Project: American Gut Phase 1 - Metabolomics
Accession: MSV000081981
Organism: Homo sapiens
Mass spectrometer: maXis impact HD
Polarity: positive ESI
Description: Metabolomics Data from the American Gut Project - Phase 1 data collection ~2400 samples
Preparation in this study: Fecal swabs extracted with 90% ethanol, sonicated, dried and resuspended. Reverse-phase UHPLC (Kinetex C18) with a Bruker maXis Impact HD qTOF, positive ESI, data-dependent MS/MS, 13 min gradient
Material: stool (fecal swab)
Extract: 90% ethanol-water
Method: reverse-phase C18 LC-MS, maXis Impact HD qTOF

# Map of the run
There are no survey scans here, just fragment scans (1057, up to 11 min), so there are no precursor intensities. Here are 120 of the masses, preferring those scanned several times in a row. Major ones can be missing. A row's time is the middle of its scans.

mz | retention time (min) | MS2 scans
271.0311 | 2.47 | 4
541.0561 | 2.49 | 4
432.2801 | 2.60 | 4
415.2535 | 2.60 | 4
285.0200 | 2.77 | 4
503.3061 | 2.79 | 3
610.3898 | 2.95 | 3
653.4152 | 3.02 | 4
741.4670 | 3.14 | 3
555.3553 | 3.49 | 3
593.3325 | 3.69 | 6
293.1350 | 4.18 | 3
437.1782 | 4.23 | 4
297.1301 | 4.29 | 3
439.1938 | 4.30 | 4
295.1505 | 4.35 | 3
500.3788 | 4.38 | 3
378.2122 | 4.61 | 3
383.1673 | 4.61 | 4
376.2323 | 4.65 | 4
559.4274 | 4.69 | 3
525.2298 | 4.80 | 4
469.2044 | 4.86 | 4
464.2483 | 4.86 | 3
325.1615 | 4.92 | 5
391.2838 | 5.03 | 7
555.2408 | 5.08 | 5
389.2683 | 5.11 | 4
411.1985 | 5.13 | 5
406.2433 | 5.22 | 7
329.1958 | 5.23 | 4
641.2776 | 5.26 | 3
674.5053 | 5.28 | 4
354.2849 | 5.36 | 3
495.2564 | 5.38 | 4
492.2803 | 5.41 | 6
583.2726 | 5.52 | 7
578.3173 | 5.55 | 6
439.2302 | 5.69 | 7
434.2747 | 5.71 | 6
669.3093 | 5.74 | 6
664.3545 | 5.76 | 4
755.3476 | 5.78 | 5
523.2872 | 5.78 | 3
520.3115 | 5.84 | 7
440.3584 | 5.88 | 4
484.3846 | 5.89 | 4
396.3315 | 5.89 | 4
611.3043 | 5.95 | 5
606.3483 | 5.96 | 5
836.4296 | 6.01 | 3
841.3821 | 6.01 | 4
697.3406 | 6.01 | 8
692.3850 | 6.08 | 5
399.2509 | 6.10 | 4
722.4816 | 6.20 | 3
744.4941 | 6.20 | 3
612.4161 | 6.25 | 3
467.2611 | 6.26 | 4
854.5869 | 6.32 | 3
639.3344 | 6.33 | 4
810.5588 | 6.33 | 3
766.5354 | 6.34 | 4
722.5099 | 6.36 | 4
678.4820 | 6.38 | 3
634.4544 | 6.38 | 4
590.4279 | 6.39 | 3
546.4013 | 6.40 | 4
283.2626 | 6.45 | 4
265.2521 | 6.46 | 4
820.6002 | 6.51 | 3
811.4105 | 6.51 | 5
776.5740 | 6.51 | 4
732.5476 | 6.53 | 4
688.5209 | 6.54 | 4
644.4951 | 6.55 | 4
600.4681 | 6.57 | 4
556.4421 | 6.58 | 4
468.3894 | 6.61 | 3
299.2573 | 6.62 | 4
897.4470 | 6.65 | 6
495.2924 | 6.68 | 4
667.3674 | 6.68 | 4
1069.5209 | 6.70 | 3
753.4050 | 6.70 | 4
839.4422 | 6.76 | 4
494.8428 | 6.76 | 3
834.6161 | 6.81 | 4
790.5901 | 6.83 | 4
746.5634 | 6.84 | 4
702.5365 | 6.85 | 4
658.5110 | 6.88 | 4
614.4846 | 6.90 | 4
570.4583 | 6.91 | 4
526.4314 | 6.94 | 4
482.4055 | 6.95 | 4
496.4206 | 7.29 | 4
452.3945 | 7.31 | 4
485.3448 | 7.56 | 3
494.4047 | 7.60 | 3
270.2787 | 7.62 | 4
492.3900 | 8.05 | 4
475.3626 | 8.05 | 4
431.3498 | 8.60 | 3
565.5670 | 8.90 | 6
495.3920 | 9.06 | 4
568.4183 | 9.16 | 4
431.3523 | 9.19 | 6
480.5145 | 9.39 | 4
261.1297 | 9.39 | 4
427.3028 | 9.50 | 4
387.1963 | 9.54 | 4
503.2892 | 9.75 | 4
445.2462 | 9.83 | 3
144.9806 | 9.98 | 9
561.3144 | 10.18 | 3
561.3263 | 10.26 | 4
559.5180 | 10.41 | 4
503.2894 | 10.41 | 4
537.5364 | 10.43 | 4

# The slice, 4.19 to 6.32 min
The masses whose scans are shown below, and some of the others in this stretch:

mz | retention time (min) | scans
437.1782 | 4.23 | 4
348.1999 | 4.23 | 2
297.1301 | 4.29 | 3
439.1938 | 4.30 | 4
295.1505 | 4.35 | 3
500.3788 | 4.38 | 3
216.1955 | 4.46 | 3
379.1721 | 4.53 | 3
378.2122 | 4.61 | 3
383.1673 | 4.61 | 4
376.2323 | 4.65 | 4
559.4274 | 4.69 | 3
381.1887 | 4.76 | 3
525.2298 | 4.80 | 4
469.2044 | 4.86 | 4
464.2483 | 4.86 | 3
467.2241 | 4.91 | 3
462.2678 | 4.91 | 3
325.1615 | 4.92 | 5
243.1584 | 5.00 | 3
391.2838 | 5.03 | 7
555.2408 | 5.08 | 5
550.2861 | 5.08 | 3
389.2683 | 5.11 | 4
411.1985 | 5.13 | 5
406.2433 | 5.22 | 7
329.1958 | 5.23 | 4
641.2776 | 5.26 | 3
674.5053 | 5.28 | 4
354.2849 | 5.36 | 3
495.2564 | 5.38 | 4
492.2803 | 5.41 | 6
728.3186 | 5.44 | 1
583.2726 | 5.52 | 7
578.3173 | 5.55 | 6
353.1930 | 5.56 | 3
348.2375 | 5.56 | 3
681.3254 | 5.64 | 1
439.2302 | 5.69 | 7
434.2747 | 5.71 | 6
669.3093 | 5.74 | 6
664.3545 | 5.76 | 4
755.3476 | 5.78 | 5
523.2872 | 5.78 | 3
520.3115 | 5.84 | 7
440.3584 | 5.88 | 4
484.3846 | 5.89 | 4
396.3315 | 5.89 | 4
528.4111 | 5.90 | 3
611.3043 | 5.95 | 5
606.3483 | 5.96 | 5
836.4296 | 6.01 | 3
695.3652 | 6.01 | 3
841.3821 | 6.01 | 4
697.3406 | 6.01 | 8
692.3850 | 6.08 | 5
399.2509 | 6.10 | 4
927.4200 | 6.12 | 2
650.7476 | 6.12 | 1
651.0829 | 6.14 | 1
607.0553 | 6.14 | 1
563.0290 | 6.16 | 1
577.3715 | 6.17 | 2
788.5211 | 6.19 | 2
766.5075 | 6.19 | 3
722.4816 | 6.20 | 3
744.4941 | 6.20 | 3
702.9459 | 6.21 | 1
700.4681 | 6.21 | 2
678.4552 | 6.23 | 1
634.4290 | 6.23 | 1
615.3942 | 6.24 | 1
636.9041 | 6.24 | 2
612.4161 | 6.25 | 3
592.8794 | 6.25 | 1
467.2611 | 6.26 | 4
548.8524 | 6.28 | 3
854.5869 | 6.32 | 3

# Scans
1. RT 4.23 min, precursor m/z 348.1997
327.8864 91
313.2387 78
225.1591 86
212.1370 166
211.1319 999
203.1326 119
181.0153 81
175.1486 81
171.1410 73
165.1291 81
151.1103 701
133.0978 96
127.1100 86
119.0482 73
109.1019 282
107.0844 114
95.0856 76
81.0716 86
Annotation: The ion is C16H30NO7+. A better scan would help confirm this.
Peaks: 95.0856: C7H11+ | 107.0844: C8H11+ | 109.1019: C8H13+ | 119.0482: C8H7O+ | 175.1486: C13H19+ | 211.1319: C12H19O3+ (loss of C4H11NO4)
Structure candidates for C16H26O7 [M+NH4]+, most likely first: Picrocrocin, CC1=C(C=O)C(C)(C)CC(OC2OC(CO)C(O)C(O)C2O)C1, p=0.14 | 4,5-Epoxy-p-menth-1-en-3-ol 3-glucoside, CC1=CC(OC2OC(CO)C(O)C(O)C2O)C2(C(C)C)OC2C1, p=0.09 | p-Mentha-1,8-diene-6,7-diol 7-glucoside, C=C(C)C1CC=C(COC2OC(CO)C(O)C(O)C2O)C(O)C1, p=0.05 | other, p=0.72

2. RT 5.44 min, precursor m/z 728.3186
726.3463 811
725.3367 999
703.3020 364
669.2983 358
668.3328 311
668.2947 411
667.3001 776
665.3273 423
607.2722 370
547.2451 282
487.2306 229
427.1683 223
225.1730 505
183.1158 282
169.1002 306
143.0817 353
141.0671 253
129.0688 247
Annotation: Neutral losses: C2H4O2 to 668.2947. Fragments with one fitting formula: 169.1002 C13H13+, 129.0688 C10H9+. No formula scored well. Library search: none.

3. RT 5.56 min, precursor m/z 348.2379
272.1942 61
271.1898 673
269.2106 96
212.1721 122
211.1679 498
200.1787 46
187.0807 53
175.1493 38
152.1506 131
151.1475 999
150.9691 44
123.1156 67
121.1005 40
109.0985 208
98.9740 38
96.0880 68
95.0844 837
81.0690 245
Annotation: Ion C17H34NO6+, likely [M+NH4]+ of C17H30O6; structure open. Likely class: Carboxylic acids and derivatives.
Peaks: 81.0690: C6H9+ | 95.0844: C7H11+ | 121.1005: C9H13+ | 123.1156: C9H15+ | 151.1475: C11H19+ (loss of C6H15NO6) | 211.1679: C13H23O2+ (loss of C4H11NO4) | 269.2106: C16H29O3+ (loss of CH5NO3) | 271.1898: C15H27O4+ (loss of C2H7NO2)
Structure candidates for C17H30O6 [M+NH4]+, most likely first: (3,7-diacetyloxy-2,8-dimethylnonan-5-yl) acetate, CC(=O)OC(CC(OC(C)=O)C(C)C)CC(OC(C)=O)C(C)C, p=0.13 | CCCCCCCCC(OC(C)=O)C(COC(C)=O)OC(C)=O (in silico), p=0.11 | other, p=0.76

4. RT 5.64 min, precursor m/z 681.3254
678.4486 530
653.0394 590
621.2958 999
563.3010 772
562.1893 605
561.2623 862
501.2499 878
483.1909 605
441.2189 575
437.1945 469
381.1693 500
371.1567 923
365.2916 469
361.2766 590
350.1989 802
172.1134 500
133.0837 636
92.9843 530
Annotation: Level 4: C37H42FN8O2P | [M+H]+.
Peaks: 562.1893: C33H28FN4O2P+• | 621.2958: C35H40N7O2P+•

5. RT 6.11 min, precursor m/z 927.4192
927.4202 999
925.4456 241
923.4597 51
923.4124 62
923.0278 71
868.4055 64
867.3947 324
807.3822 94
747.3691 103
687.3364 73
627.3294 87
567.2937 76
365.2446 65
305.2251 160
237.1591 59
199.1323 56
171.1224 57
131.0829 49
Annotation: Ion formula probably C43H68NaO20+.
Peaks: 199.1323: C11H19O3+ | 567.2937: C31H44NaO8+ | 807.3822: C41H59O16+ | 867.3947: C41H64NaO18+ (loss of C2H4O2) | 927.4202: C43H68NaO20+ precursor

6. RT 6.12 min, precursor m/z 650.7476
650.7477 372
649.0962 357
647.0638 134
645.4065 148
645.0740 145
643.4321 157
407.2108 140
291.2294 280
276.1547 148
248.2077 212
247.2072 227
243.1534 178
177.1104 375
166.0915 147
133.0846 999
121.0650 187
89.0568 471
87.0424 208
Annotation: Fragments with one fitting formula: 121.0650 C8H9O+. No formula scored well. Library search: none.

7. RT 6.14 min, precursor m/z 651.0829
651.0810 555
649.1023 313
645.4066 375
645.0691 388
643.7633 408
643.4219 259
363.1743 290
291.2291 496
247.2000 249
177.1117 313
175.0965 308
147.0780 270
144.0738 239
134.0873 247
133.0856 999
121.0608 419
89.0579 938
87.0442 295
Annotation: Fragments with one fitting formula: 87.0442 C4H7O2+. No formula scored well. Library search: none.

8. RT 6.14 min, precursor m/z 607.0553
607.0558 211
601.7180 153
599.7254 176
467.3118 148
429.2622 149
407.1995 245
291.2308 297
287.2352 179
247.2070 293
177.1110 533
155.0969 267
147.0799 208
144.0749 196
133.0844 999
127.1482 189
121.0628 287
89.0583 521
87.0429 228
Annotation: Fragments with one fitting formula: 127.1482 C9H19+, 87.0429 C4H7O2+. No formula scored well. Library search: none.

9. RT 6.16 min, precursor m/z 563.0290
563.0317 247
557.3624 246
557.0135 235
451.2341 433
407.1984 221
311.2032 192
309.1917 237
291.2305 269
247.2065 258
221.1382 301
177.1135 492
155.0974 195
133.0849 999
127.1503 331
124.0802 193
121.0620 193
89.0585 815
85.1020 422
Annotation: Fragments with one fitting formula: 85.1020 C6H13+. No formula scored well. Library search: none.

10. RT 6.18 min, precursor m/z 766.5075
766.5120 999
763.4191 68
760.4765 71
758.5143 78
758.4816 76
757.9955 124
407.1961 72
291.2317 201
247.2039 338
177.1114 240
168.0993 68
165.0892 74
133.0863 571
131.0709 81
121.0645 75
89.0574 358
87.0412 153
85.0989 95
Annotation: Fragments with one fitting formula: 133.0863 C6H13O3+, 131.0709 C6H11O3+. No formula scored well. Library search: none.

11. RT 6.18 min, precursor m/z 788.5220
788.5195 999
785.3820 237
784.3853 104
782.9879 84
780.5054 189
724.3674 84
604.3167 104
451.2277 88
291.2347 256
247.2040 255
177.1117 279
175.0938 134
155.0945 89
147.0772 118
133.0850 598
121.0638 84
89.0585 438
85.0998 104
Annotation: Ion formula probably C45H75NO8P+. The call may need more than this one scan.

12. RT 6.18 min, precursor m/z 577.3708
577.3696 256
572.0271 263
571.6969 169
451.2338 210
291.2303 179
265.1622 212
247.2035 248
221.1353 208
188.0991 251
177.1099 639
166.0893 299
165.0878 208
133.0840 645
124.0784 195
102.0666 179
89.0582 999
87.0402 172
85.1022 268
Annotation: Ion formula probably C28H58KO9+. A better scan would help confirm this. Some main peaks are unassigned, so the spectrum may be mixed.

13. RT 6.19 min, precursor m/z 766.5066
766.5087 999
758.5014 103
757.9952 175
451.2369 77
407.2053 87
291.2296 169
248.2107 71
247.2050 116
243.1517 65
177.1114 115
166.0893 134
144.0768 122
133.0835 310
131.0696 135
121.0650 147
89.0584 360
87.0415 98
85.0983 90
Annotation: Fragments with one fitting formula: 121.0650 C8H9O+. No formula scored well. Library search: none.

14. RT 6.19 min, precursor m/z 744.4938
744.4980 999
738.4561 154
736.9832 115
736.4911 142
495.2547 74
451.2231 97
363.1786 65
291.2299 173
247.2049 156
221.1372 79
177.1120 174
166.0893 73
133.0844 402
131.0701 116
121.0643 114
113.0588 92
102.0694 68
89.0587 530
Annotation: Fragments with one fitting formula: 89.0587 C4H9O2+. No formula scored well. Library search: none.

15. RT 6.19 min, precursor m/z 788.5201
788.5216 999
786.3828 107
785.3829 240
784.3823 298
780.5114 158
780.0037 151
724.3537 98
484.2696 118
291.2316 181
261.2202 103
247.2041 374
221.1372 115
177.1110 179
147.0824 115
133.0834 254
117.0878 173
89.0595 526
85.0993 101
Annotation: Fragments with one fitting formula: 89.0595 C4H9O2+. No formula scored well. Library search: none.

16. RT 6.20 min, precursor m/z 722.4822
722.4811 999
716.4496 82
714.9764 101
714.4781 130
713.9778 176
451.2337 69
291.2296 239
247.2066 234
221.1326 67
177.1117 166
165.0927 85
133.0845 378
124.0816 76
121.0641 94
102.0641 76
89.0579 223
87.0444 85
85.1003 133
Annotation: Fragments with one fitting formula: 87.0444 C4H7O2+, 85.1003 C6H13+. No formula scored well. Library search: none.

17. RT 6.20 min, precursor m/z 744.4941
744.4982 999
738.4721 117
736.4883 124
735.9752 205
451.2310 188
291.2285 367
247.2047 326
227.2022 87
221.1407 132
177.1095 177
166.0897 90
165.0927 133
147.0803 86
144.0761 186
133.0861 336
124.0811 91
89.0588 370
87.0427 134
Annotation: Fragments with one fitting formula: 144.0761 C5H10N3O2+, 133.0861 C6H13O3+, 89.0588 C4H9O2+. No formula scored well. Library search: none.

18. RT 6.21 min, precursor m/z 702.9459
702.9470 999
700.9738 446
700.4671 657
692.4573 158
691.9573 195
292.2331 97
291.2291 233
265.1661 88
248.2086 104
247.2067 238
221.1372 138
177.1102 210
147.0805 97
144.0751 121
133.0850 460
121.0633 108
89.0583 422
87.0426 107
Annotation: No formula scored well. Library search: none.

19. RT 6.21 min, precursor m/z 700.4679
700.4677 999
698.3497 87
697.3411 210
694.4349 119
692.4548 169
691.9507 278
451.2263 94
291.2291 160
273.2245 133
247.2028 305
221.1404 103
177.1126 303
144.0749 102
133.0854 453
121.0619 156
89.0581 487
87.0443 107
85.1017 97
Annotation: Fragments with one fitting formula: 87.0443 C4H7O2+, 85.1017 C6H13+. No formula scored well. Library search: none.

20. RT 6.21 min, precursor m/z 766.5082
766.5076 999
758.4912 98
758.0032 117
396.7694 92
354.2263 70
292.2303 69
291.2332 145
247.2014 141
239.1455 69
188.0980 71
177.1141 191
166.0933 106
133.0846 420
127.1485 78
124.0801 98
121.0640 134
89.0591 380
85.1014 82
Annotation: Fragments with one fitting formula: 127.1485 C9H19+, 89.0591 C4H9O2+, 85.1014 C6H13+. No formula scored well. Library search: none.

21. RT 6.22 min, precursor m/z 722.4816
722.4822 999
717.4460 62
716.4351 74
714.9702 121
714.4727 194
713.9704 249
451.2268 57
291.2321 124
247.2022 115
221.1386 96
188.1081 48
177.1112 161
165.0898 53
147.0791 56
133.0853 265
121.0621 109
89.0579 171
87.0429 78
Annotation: Fragments with one fitting formula: 87.0429 C4H7O2+. No formula scored well. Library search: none.

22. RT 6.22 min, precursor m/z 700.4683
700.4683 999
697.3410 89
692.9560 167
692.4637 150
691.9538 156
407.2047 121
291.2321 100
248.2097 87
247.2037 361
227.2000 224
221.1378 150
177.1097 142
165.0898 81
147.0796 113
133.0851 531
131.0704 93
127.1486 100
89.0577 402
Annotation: Fragments with one fitting formula: 131.0704 C6H11O3+, 127.1486 C9H19+. No formula scored well. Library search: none.

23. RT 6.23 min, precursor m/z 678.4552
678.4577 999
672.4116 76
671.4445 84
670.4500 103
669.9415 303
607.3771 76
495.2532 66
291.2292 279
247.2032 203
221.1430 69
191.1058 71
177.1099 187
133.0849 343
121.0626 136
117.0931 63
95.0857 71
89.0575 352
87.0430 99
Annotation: Fragments with one fitting formula: 95.0857 C7H11+, 87.0430 C4H7O2+. No formula scored well. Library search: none.

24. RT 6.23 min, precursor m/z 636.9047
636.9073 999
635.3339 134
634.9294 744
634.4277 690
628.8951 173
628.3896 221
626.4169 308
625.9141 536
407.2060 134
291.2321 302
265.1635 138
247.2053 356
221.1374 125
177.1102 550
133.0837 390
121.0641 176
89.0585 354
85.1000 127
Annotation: Fragments with one fitting formula: 89.0585 C4H9O2+, 85.1000 C6H13+. No formula scored well. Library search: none.

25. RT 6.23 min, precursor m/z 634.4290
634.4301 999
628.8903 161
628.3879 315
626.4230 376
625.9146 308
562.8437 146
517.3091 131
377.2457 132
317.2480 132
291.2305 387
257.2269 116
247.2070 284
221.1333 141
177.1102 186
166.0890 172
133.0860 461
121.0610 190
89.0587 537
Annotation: Fragments with one fitting formula: 133.0860 C6H13O3+, 89.0587 C4H9O2+. No formula scored well. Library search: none.

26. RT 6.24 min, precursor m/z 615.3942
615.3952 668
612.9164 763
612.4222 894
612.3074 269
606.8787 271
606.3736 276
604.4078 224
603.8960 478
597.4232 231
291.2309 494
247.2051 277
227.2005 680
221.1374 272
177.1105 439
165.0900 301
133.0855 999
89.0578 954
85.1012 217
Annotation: Ion formula probably C29H59O13+. A better scan would help confirm this.

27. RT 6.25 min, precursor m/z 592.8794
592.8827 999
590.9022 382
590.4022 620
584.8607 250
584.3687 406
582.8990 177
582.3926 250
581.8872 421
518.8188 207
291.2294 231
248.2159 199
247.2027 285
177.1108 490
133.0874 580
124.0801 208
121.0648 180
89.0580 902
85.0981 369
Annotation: Fragments with one fitting formula: 121.0648 C8H9O+. No formula scored well. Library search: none.

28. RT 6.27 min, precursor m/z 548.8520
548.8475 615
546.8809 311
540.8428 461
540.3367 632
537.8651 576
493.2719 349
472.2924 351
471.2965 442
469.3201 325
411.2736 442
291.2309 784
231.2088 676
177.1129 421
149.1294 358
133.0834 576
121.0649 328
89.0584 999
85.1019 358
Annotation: Fragments with one fitting formula: 121.0649 C8H9O+, 85.1019 C6H13+. No formula scored well. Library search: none.

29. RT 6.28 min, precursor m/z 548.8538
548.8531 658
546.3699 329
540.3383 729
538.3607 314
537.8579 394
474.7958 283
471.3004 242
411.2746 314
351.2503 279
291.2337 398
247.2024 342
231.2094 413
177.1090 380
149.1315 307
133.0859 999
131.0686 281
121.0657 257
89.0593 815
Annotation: Fragments with one fitting formula: 149.1315 C11H17+, 133.0859 C6H13O3+, 89.0593 C4H9O2+. No formula scored well. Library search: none.

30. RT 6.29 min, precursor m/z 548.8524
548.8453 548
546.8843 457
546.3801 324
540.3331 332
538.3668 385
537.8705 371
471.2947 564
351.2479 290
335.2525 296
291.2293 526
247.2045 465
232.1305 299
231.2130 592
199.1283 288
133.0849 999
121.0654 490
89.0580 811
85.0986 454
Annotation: Fragments with one fitting formula: 121.0654 C8H9O+. No formula scored well. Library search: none.

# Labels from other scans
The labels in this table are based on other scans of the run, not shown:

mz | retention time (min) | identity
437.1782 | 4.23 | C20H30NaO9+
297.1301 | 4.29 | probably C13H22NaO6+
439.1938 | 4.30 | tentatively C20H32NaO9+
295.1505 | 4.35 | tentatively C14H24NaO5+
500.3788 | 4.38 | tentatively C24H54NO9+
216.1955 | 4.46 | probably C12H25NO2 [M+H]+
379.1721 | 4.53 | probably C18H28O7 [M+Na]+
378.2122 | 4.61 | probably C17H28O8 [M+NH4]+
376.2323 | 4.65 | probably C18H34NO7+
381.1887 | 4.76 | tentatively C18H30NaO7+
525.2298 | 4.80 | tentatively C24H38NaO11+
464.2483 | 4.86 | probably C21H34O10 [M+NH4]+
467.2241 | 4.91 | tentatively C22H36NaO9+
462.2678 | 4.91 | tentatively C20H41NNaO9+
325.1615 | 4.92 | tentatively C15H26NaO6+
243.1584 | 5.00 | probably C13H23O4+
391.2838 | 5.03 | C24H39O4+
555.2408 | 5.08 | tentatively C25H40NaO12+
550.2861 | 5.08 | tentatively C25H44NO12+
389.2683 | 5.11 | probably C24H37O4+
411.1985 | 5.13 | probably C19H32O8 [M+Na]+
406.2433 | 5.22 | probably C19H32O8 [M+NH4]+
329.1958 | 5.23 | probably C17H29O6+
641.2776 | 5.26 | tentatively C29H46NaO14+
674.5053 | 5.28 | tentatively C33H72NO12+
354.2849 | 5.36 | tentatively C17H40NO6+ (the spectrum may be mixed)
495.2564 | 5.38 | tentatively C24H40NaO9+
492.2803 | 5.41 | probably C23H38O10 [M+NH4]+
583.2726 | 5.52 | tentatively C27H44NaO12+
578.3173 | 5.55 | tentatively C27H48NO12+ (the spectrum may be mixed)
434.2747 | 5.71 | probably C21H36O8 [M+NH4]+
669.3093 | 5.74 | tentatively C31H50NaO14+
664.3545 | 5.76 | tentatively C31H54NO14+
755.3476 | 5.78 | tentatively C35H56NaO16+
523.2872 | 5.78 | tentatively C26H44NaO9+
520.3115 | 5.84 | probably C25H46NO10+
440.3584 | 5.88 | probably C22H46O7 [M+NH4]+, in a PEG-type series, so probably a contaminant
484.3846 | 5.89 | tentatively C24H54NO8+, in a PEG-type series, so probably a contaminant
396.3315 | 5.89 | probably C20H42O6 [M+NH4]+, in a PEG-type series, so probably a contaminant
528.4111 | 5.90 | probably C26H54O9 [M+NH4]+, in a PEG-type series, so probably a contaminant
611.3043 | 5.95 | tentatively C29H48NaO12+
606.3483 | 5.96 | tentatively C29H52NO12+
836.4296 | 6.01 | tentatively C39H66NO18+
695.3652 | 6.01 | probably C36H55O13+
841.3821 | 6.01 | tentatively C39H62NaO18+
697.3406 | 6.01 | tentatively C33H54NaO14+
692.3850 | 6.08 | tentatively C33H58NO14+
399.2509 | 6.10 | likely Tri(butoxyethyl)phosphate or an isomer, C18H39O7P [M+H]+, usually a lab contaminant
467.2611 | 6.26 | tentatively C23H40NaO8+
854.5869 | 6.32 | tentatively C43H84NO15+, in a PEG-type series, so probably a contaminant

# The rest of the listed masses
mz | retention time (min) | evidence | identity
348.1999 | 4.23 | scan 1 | probably C16H30NO7+
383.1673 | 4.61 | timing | probably [M+Na]+ of the molecule that gives 378.2122 (C17H28O8)
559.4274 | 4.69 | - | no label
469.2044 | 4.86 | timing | probably [M+Na]+ of the molecule that gives 464.2483 (C21H34O10)
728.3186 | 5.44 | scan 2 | no label
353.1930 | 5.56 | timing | probably [M+Na]+ of the molecule that gives 348.2375 (C17H30O6)
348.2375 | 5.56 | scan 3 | probably C17H30O6 [M+NH4]+
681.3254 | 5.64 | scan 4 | probably C37H42FN8O2P [M+H]+
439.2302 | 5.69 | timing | probably [M+Na]+ of the molecule that gives 434.2747 (C21H36O8)
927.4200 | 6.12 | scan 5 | tentatively C43H68NaO20+
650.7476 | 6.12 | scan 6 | no label
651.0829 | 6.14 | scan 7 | no label
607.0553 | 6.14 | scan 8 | no label
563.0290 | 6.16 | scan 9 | no label
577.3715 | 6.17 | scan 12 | tentatively C28H58KO9+ (the spectrum may be mixed)
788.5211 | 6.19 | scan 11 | tentatively C45H75NO8P+, in a PEG-type series, so probably a contaminant
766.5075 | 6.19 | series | probably an ethoxylated polymer, in a series with steps of C2H4O
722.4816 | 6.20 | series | probably an ethoxylated polymer, in a series with steps of C2H4O
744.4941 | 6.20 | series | probably an ethoxylated polymer, in a series with steps of C2H4O
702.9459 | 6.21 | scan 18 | no label
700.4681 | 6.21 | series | probably an ethoxylated polymer, in a series with steps of C2H4O
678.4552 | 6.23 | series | probably an ethoxylated polymer, in a series with steps of C2H4O
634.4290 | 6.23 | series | probably an ethoxylated polymer, in a series with steps of C2H4O
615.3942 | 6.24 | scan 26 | tentatively C29H59O13+
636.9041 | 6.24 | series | probably an ethoxylated polymer, in a series with steps of C2H4O
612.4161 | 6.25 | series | probably an ethoxylated polymer, in a series with steps of C2H4O
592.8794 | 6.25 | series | probably an ethoxylated polymer, in a series with steps of C2H4O
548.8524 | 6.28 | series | probably an ethoxylated polymer, in a series with steps of C2H4O

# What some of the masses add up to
- At 4.61 min, 2 masses probably come from one molecule, C17H28O8: 378.2122 [M+NH4]+ and 383.1673 [M+Na]+.
- At 4.86 min, 2 masses probably come from one molecule, C21H34O10: 464.2483 [M+NH4]+ and 469.2044 [M+Na]+.
- At 5.56 min, 2 masses probably come from one molecule, C17H30O6: 348.2375 [M+NH4]+ and 353.1930 [M+Na]+.
- At 5.71 min, 2 masses probably come from one molecule, C21H36O8: 434.2747 [M+NH4]+ and 439.2302 [M+Na]+.